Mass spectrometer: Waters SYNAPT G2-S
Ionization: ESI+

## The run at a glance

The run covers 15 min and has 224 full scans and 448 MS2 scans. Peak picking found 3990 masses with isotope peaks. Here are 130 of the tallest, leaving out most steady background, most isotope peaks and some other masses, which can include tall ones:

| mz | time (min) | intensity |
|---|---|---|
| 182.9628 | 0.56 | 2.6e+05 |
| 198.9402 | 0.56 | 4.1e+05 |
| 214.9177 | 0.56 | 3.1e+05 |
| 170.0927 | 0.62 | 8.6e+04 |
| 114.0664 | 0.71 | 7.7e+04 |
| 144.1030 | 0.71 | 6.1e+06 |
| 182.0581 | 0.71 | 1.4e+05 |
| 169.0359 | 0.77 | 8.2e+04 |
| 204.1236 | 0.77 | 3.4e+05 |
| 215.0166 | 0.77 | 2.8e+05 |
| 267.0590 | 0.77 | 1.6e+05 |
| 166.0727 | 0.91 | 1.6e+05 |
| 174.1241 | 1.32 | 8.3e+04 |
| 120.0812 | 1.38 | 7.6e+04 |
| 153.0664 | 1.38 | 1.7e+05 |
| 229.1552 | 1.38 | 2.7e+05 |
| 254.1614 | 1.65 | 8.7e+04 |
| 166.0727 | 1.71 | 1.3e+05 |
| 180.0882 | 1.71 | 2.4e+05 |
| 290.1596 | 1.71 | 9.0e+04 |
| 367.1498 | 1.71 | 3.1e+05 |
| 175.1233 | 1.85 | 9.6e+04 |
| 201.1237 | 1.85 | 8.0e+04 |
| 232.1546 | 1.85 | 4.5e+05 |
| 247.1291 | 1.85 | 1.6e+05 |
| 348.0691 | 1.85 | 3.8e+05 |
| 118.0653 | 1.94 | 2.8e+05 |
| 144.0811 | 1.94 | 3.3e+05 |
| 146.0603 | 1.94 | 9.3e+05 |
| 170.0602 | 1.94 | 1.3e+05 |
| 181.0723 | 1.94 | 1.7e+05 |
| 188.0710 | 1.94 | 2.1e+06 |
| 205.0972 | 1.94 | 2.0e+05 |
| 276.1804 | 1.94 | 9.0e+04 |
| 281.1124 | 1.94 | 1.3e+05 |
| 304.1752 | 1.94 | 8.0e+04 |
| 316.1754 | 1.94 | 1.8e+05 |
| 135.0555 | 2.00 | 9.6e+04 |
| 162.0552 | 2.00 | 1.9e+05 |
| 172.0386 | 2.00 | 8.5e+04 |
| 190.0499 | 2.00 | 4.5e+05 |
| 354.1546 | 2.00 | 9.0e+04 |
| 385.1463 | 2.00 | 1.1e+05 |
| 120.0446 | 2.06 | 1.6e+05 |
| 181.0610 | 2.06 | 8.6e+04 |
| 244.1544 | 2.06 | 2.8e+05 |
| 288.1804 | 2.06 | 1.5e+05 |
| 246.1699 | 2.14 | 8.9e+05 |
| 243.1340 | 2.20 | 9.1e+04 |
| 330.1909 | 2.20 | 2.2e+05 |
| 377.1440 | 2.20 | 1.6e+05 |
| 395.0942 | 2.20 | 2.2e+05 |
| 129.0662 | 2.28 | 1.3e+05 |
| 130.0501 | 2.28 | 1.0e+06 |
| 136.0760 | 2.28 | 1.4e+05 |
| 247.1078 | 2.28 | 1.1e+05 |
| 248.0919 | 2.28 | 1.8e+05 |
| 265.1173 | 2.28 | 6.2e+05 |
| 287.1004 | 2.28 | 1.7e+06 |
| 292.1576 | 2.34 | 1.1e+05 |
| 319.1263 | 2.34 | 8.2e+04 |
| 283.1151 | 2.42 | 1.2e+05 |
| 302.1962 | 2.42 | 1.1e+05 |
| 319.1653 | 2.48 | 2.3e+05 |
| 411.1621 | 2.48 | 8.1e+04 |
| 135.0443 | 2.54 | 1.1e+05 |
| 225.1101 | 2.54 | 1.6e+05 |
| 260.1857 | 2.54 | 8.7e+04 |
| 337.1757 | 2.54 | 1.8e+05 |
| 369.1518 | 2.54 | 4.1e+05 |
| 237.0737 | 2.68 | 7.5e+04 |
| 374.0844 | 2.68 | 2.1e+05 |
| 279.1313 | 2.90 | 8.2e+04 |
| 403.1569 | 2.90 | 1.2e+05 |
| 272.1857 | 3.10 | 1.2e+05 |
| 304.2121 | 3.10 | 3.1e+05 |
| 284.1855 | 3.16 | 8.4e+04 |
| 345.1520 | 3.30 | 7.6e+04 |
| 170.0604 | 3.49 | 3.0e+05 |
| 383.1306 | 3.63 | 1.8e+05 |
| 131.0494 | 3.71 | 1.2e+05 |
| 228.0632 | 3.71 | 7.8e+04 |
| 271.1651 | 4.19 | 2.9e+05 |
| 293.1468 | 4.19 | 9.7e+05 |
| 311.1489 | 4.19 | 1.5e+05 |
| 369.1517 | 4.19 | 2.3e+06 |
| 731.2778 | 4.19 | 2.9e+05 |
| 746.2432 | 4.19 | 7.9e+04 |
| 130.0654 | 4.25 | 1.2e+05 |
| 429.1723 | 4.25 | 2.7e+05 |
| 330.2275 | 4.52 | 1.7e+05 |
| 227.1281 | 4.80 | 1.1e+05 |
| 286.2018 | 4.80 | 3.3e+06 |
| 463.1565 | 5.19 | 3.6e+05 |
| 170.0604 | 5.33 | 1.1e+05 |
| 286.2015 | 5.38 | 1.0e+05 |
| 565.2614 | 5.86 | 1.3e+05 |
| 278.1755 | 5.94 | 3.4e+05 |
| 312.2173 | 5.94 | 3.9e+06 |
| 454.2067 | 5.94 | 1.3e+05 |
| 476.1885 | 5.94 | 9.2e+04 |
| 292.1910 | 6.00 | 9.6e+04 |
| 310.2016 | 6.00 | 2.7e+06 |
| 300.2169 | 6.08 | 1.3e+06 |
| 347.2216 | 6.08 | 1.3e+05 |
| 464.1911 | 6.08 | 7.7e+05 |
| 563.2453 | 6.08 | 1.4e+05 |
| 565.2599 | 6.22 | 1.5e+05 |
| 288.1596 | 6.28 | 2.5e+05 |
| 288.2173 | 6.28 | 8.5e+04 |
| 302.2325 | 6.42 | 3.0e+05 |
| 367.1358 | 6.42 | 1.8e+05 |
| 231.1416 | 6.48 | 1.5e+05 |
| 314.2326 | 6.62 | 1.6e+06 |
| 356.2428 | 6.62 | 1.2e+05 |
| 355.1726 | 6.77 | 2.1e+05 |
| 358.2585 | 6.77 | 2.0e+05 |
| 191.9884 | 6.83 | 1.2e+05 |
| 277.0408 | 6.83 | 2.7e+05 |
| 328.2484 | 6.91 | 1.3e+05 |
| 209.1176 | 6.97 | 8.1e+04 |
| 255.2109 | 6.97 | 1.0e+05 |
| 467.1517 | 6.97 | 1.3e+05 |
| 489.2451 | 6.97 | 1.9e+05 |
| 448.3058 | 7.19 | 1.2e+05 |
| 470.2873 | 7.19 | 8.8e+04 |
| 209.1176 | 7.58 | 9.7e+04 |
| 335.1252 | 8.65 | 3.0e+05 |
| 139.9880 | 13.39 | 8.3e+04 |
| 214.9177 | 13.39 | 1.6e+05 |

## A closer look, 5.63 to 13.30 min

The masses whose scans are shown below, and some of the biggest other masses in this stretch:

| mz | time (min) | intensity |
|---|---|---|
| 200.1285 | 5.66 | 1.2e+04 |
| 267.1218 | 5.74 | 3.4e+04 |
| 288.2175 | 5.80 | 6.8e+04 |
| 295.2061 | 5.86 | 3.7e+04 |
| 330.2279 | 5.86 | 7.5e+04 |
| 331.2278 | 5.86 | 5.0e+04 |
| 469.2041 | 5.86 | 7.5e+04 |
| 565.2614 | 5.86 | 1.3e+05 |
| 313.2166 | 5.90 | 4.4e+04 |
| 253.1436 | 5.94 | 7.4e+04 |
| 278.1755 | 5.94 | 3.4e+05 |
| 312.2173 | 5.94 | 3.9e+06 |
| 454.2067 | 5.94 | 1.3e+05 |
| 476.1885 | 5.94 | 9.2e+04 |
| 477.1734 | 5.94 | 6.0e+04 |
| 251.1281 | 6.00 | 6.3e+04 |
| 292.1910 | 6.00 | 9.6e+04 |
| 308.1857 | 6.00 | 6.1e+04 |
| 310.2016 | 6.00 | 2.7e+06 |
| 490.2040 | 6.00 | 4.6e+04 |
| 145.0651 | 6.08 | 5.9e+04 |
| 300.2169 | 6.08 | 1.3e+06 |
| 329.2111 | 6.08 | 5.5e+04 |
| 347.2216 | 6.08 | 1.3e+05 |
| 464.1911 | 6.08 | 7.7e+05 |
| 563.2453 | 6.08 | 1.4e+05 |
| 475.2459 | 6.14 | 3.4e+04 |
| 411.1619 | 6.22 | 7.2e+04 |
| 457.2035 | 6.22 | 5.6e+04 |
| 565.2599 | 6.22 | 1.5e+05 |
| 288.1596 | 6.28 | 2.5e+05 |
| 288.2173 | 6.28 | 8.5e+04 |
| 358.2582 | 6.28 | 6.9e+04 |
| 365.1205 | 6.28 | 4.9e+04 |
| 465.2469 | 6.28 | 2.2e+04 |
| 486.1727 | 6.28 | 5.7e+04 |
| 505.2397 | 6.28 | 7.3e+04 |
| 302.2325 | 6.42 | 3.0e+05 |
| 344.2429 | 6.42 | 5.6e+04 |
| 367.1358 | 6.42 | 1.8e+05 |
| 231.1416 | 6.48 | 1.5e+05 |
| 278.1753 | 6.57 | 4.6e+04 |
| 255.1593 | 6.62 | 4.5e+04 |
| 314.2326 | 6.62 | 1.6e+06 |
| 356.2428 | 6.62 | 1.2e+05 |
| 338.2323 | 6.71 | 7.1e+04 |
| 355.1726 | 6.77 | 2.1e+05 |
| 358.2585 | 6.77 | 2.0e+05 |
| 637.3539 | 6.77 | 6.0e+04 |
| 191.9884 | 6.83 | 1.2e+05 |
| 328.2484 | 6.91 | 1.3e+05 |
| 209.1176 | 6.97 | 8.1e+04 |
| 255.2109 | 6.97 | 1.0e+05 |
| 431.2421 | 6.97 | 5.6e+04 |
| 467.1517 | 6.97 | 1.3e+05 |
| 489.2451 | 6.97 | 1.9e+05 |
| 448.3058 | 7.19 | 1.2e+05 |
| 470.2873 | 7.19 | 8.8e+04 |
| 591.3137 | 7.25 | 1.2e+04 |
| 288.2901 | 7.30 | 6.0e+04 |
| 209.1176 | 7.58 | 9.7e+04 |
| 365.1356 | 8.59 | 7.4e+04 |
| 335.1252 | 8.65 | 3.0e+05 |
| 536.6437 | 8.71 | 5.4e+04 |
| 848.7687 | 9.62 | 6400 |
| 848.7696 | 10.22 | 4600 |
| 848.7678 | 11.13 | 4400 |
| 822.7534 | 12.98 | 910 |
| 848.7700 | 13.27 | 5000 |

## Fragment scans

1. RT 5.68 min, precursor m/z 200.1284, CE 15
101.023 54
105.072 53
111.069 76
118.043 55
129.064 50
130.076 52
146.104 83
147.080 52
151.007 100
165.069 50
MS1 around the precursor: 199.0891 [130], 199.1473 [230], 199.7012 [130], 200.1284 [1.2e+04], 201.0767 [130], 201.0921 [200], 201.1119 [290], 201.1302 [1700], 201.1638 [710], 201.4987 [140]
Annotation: Tentative composition C10H18NO3+. This scan alone may not settle the call. Much of the strong signal is not assigned to this ion.

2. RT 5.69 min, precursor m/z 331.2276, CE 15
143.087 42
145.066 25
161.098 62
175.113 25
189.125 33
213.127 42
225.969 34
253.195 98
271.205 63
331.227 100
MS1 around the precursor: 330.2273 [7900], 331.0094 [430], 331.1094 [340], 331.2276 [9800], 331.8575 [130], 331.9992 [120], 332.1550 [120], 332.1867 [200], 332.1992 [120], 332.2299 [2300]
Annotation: Tentative composition C21H31O3+.

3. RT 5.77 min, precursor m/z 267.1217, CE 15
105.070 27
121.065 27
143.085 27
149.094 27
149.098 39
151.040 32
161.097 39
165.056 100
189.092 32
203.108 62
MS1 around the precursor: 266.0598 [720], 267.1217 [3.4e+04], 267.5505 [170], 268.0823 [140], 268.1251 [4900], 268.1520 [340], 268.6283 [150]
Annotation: Losses from the precursor: C6H10O4 to 121.065, C6H10O5 to 105.070. Tentative composition C14H19O5+. This scan alone may not settle the call.

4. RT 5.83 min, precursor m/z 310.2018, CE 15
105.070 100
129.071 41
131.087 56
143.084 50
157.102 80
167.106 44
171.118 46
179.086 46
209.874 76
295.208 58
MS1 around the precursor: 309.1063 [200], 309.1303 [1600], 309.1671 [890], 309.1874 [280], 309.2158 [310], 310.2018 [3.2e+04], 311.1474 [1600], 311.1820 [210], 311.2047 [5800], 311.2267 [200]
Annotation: Peaks explained: 157.102 C12H13+, 131.087 C10H11+, 105.070 C8H9+. Tentative composition C17H28NO4+.

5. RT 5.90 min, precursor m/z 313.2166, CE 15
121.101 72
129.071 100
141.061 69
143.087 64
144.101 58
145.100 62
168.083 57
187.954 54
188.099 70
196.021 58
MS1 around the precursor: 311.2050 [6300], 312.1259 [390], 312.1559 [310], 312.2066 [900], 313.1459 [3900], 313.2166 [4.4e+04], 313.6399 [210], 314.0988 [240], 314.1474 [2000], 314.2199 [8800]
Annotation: Tentative composition C21H29O2+. Much of the strong signal is not assigned to this ion.

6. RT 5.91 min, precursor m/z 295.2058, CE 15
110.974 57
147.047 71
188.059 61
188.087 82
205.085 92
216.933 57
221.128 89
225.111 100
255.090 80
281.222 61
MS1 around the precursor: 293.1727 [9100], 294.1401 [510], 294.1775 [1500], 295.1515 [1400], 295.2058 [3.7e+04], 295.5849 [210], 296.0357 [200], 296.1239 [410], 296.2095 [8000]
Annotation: Tentative composition C21H27O+. This ion alone may not settle the call. Much of the strong signal is not assigned to this ion.

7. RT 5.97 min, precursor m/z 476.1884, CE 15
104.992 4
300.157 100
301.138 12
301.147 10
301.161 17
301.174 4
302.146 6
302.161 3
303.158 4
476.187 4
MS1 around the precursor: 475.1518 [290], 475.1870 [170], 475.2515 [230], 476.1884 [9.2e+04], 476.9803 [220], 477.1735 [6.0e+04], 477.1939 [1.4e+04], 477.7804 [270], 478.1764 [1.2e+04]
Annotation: Losses from the precursor: C6H8O6 to 300.157. Ion C22H31NNaO9+, likely [M+Na]+ of C22H31NO9; structure open. This ion alone may not settle the call.

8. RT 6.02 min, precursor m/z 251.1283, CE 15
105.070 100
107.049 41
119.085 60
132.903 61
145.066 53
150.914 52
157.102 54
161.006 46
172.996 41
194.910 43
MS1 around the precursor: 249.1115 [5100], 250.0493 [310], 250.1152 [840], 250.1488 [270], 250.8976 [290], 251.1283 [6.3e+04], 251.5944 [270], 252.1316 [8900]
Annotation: Losses from the precursor: C5H8O4 to 119.085, C6H10O4 to 105.070. Tentative composition C14H19O4+. Much of the strong signal is not assigned to this ion.

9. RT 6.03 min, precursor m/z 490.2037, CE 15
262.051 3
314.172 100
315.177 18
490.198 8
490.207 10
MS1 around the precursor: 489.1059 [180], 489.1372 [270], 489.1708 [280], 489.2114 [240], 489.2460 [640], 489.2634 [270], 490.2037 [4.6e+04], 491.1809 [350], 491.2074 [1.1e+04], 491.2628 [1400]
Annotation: Losses from the precursor: C6H8O6 to 314.172. Ion C23H33NNaO9+, likely [M+Na]+ of C23H33NO9; structure open. This ion alone may not settle the call.

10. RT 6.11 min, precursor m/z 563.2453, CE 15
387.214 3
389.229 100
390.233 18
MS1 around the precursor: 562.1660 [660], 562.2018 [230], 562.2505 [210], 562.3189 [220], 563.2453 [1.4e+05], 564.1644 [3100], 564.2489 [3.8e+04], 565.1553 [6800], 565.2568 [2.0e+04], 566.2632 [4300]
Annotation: Tentative composition C27H40NaO11+.
Candidates for C27H40O11 [M+Na]+, with the chance of each:
Tetrahydroaldosterone-3-glucuronide, CC12CCC(OC3OC(C(=O)O)C(O)C(O)C3O)CC1CCC1C2C2CC3(C(O)O2)C(C(=O)CO)CCC13: 4%
CC12CCC(O)CC1CCC1C2C(=O)CC2(C)C1CCC2(O)C(=O)COC1OC(C(=O)O)C(O)C(O)C1O: 3%
CC12CCC(OC3OC(C(=O)O)C(O)C(O)C3O)CC1CCC1C2C(=O)CC2(C)C1CCC2(O)C(=O)CO: 3%
other: 90%

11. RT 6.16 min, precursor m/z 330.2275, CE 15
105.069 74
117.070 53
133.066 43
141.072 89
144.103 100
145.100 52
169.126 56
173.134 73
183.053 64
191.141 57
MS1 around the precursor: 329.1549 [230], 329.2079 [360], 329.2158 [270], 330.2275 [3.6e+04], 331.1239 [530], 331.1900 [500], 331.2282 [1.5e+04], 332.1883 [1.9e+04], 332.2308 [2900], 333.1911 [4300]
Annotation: By mass alone: 144.103 C7H14NO2+, 117.070 C9H9+.

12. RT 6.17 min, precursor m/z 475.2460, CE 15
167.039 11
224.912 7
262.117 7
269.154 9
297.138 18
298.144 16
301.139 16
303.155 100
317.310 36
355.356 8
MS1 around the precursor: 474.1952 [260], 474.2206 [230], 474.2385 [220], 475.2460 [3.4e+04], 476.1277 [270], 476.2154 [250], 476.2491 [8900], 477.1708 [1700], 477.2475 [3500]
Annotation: Ion C22H39N2O7S+, likely [M+H]+ of C22H38N2O7S; structure open. This scan alone may not settle the call.
Candidates for C22H38N2O7S [M+H]+, with the chance of each:
CCCCCC=CC(CC(=O)OC(CC(=O)[O-])C[N+](C)(C)C)SCC(NC(C)=O)C(=O)O (in silico): 12%
other: 88%

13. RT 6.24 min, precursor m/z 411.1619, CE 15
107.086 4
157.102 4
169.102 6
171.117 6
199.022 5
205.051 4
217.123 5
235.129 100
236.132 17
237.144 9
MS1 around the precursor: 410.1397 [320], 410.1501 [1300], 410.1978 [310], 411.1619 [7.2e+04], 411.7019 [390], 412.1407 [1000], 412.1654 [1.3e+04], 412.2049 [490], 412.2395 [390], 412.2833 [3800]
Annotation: Losses from the precursor: C6H8O6 to 235.129. Fragment formulas: 237.144 C12H22NaO3+, 235.129 C12H20NaO3+, 169.102 C13H13+. Tentative composition C18H28NaO9+.

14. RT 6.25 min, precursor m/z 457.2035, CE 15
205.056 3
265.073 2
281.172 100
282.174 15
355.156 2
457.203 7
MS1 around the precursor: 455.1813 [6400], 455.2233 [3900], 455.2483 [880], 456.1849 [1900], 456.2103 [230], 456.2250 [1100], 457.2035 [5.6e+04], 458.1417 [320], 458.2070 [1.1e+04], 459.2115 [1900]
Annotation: Reads as metal adduct ion.

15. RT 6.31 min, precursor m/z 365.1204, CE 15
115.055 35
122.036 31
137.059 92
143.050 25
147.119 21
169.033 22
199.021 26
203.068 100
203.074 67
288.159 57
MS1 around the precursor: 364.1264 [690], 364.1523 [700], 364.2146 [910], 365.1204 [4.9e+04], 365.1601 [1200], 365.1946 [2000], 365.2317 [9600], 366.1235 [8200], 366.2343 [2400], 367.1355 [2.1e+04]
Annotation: Losses from the precursor: C6H10O5 to 203.068. Tentative composition C16H22NaO8+.

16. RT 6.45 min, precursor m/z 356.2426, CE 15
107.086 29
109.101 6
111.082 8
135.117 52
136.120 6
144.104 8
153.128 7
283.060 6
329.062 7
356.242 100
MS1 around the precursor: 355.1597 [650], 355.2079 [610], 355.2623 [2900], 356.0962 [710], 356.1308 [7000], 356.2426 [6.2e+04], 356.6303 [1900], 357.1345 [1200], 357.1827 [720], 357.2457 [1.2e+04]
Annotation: Tentative composition C19H34NO5+. This scan alone may not settle the call.

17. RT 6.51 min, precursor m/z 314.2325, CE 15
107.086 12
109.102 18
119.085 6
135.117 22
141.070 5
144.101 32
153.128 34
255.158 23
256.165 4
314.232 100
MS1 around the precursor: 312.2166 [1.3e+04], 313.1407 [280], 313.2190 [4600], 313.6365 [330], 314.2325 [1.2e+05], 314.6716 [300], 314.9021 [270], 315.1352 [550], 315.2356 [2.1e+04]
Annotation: The ion is C17H32NO4+.

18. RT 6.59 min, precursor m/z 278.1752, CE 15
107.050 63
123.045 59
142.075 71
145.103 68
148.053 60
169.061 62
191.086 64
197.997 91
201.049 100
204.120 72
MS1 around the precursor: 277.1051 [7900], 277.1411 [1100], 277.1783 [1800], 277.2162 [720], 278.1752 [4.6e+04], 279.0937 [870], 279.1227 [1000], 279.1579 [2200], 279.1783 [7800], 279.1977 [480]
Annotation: Assigned product ions: 123.045 C7H7O2+, 107.050 C7H7O+. Tentative composition C16H24NO3+. Much of the strong signal is not assigned to this ion.

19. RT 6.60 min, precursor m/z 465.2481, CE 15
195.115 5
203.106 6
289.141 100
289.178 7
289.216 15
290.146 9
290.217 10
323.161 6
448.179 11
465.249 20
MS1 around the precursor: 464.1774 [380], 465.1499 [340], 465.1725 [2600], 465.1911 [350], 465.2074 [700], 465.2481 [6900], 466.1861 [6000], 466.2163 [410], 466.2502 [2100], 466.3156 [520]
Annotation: Losses from the precursor: C6H8O6 to 289.216. Tentative composition C25H37O8+. This scan alone may not settle the call.

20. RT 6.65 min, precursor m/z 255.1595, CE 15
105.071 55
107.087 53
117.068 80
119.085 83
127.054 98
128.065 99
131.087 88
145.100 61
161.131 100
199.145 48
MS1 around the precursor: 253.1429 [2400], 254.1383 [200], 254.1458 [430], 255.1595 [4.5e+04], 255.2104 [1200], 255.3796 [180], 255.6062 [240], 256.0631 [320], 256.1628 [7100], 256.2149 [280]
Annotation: Appears at about the same time as scan 17, which has this ion among its fragments, so it may be a piece formed before the scan. From this scan alone: Tentative composition C14H23O4+. This scan alone may not settle the call.

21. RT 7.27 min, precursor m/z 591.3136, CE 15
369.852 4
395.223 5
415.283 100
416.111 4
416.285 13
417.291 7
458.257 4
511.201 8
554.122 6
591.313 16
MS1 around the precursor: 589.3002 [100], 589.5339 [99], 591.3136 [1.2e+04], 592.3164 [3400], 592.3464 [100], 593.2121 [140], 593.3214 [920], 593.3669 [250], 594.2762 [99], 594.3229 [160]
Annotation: The ion is C30H48NaO10+.

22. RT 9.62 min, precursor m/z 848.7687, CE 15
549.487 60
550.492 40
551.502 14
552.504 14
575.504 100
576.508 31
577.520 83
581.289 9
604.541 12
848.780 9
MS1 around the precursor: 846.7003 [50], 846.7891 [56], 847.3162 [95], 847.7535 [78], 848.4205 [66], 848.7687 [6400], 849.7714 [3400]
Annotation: Assigned product ions: 577.520 C37H69O4+, 575.504 C37H67O4+, 549.487 C35H65O4+. triacylglycerol; TG 50:2; C53H98O6; [M+NH4]+.

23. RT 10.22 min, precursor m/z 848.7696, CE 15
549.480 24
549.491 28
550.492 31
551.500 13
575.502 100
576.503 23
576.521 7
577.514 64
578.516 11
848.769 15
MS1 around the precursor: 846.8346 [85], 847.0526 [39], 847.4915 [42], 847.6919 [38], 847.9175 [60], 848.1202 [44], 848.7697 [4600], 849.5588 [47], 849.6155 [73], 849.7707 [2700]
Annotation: The ion is C53H102NO6+. Class: Glycerolipids.

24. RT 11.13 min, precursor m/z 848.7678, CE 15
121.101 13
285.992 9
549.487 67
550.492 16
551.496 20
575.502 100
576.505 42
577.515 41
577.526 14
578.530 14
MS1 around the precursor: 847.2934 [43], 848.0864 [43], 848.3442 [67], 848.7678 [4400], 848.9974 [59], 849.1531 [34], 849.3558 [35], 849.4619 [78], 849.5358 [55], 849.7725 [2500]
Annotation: The ion is C53H102NO6+.

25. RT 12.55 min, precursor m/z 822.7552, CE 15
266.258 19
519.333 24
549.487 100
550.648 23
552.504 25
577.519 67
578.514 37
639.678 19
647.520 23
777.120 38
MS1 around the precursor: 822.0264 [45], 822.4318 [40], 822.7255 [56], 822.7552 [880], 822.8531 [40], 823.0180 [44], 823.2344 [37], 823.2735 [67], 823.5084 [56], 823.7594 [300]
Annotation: The ion is C51H100NO6+.

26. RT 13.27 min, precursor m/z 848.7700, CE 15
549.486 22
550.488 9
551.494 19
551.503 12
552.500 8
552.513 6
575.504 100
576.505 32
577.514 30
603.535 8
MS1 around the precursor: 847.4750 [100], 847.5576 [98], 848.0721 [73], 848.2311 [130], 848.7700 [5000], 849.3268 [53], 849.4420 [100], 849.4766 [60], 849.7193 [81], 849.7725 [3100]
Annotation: Peaks explained: 603.535 C39H71O4+, 577.514 C37H69O4+, 575.504 C37H67O4+, 551.503 C35H67O4+, 549.486 C35H65O4+. [M+NH4]+ of TG 50:2, C53H98O6 (rule-based lipid annotation).

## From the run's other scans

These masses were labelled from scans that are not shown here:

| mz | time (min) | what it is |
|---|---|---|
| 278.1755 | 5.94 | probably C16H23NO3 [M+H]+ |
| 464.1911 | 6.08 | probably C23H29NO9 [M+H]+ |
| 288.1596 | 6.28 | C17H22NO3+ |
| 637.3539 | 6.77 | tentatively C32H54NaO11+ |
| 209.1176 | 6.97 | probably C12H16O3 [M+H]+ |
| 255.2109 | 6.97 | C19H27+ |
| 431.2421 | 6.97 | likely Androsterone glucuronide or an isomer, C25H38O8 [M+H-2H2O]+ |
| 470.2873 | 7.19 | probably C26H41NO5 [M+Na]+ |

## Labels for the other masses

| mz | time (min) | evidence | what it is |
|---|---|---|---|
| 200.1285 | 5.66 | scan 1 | tentatively C10H18NO3+ (the spectrum may be mixed) |
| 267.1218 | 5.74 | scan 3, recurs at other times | tentatively C14H19O5+ (perhaps background, or a peak's tail) |
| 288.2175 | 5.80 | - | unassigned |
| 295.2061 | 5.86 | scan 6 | tentatively C21H27O+ (the spectrum may be mixed) |
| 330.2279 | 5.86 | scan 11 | unassigned |
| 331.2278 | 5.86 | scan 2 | tentatively C21H31O3+ |
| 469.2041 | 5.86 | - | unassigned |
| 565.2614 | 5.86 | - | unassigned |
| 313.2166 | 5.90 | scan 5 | tentatively C21H29O2+ (the spectrum may be mixed) |
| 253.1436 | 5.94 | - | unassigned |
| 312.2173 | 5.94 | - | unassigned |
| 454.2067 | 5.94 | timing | probably [M+H]+ of the molecule that gives 476.1885 (C22H31NO9) |
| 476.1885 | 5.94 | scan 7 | probably C22H31NO9 [M+Na]+ |
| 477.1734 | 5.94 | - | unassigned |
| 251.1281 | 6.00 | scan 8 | tentatively C14H19O4+ (the spectrum may be mixed) |
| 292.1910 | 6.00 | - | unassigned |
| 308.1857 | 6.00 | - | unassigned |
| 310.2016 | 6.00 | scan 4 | tentatively C17H28NO4+ |
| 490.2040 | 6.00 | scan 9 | probably C23H33NO9 [M+Na]+ |
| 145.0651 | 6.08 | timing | probably an in-source fragment of the molecule that gives 251.1281 (tentatively C14H19O4+) |
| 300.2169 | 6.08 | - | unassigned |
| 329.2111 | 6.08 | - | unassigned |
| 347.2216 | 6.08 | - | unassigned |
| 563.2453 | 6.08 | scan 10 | tentatively C27H40NaO11+ |
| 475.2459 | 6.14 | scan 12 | probably C22H38N2O7S [M+H]+ |
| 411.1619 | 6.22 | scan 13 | tentatively C18H28NaO9+ |
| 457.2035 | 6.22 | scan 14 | probably a metal adduct ion |
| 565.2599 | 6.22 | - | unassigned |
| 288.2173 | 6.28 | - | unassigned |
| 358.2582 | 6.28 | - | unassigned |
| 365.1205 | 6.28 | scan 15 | tentatively C16H22NaO8+ |
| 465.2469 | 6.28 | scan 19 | tentatively C25H37O8+ |
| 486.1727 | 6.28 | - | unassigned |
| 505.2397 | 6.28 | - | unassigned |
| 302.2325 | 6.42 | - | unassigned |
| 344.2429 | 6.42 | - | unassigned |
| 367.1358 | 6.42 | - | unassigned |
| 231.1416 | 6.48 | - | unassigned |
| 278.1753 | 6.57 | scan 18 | tentatively C16H24NO3+ (the spectrum may be mixed) |
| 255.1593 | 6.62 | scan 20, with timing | C14H23O4+, probably an in-source fragment of the molecule that gives 314.2326 (C17H32NO4+) |
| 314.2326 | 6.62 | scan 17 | C17H32NO4+ |
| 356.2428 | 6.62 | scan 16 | tentatively C19H34NO5+ |
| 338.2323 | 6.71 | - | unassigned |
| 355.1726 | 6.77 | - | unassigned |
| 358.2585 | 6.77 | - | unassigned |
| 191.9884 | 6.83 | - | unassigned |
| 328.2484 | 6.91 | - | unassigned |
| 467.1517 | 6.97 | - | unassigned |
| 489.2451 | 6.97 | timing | probably [M+Na]+ of the molecule that gives 431.2421 (likely Androsterone glucuronide or an isomer) |
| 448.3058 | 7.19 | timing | probably [M+H]+ of the molecule that gives 470.2873 (C26H41NO5) |
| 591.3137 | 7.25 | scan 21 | C30H48NaO10+ |
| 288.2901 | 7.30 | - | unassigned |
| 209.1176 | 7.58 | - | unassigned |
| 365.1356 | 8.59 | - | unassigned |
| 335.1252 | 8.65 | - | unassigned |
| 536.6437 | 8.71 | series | likely an ethoxylated polymer, one of a series with steps of C2H4O |
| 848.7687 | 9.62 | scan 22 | TG 50:2, C53H98O6 [M+NH4]+ |
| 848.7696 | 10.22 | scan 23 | C53H102NO6+ |
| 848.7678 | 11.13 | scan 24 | C53H102NO6+ |
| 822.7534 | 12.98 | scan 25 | C51H100NO6+ |
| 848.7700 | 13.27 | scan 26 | TG 50:2, C53H98O6 [M+NH4]+ |

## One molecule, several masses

- At 5.94 min, 2 masses probably come from one molecule, C22H31NO9: 476.1885 [M+Na]+ and 454.2067 [M+H]+.
- At 6.97 min, 2 masses probably come from one molecule, likely Androsterone glucuronide or an isomer (C25H38O8): 431.2421 [M+H-2H2O]+ and 489.2451 [M+Na]+.
- At 7.19 min, 2 masses probably come from one molecule, C26H41NO5: 470.2873 [M+Na]+ and 448.3058 [M+H]+.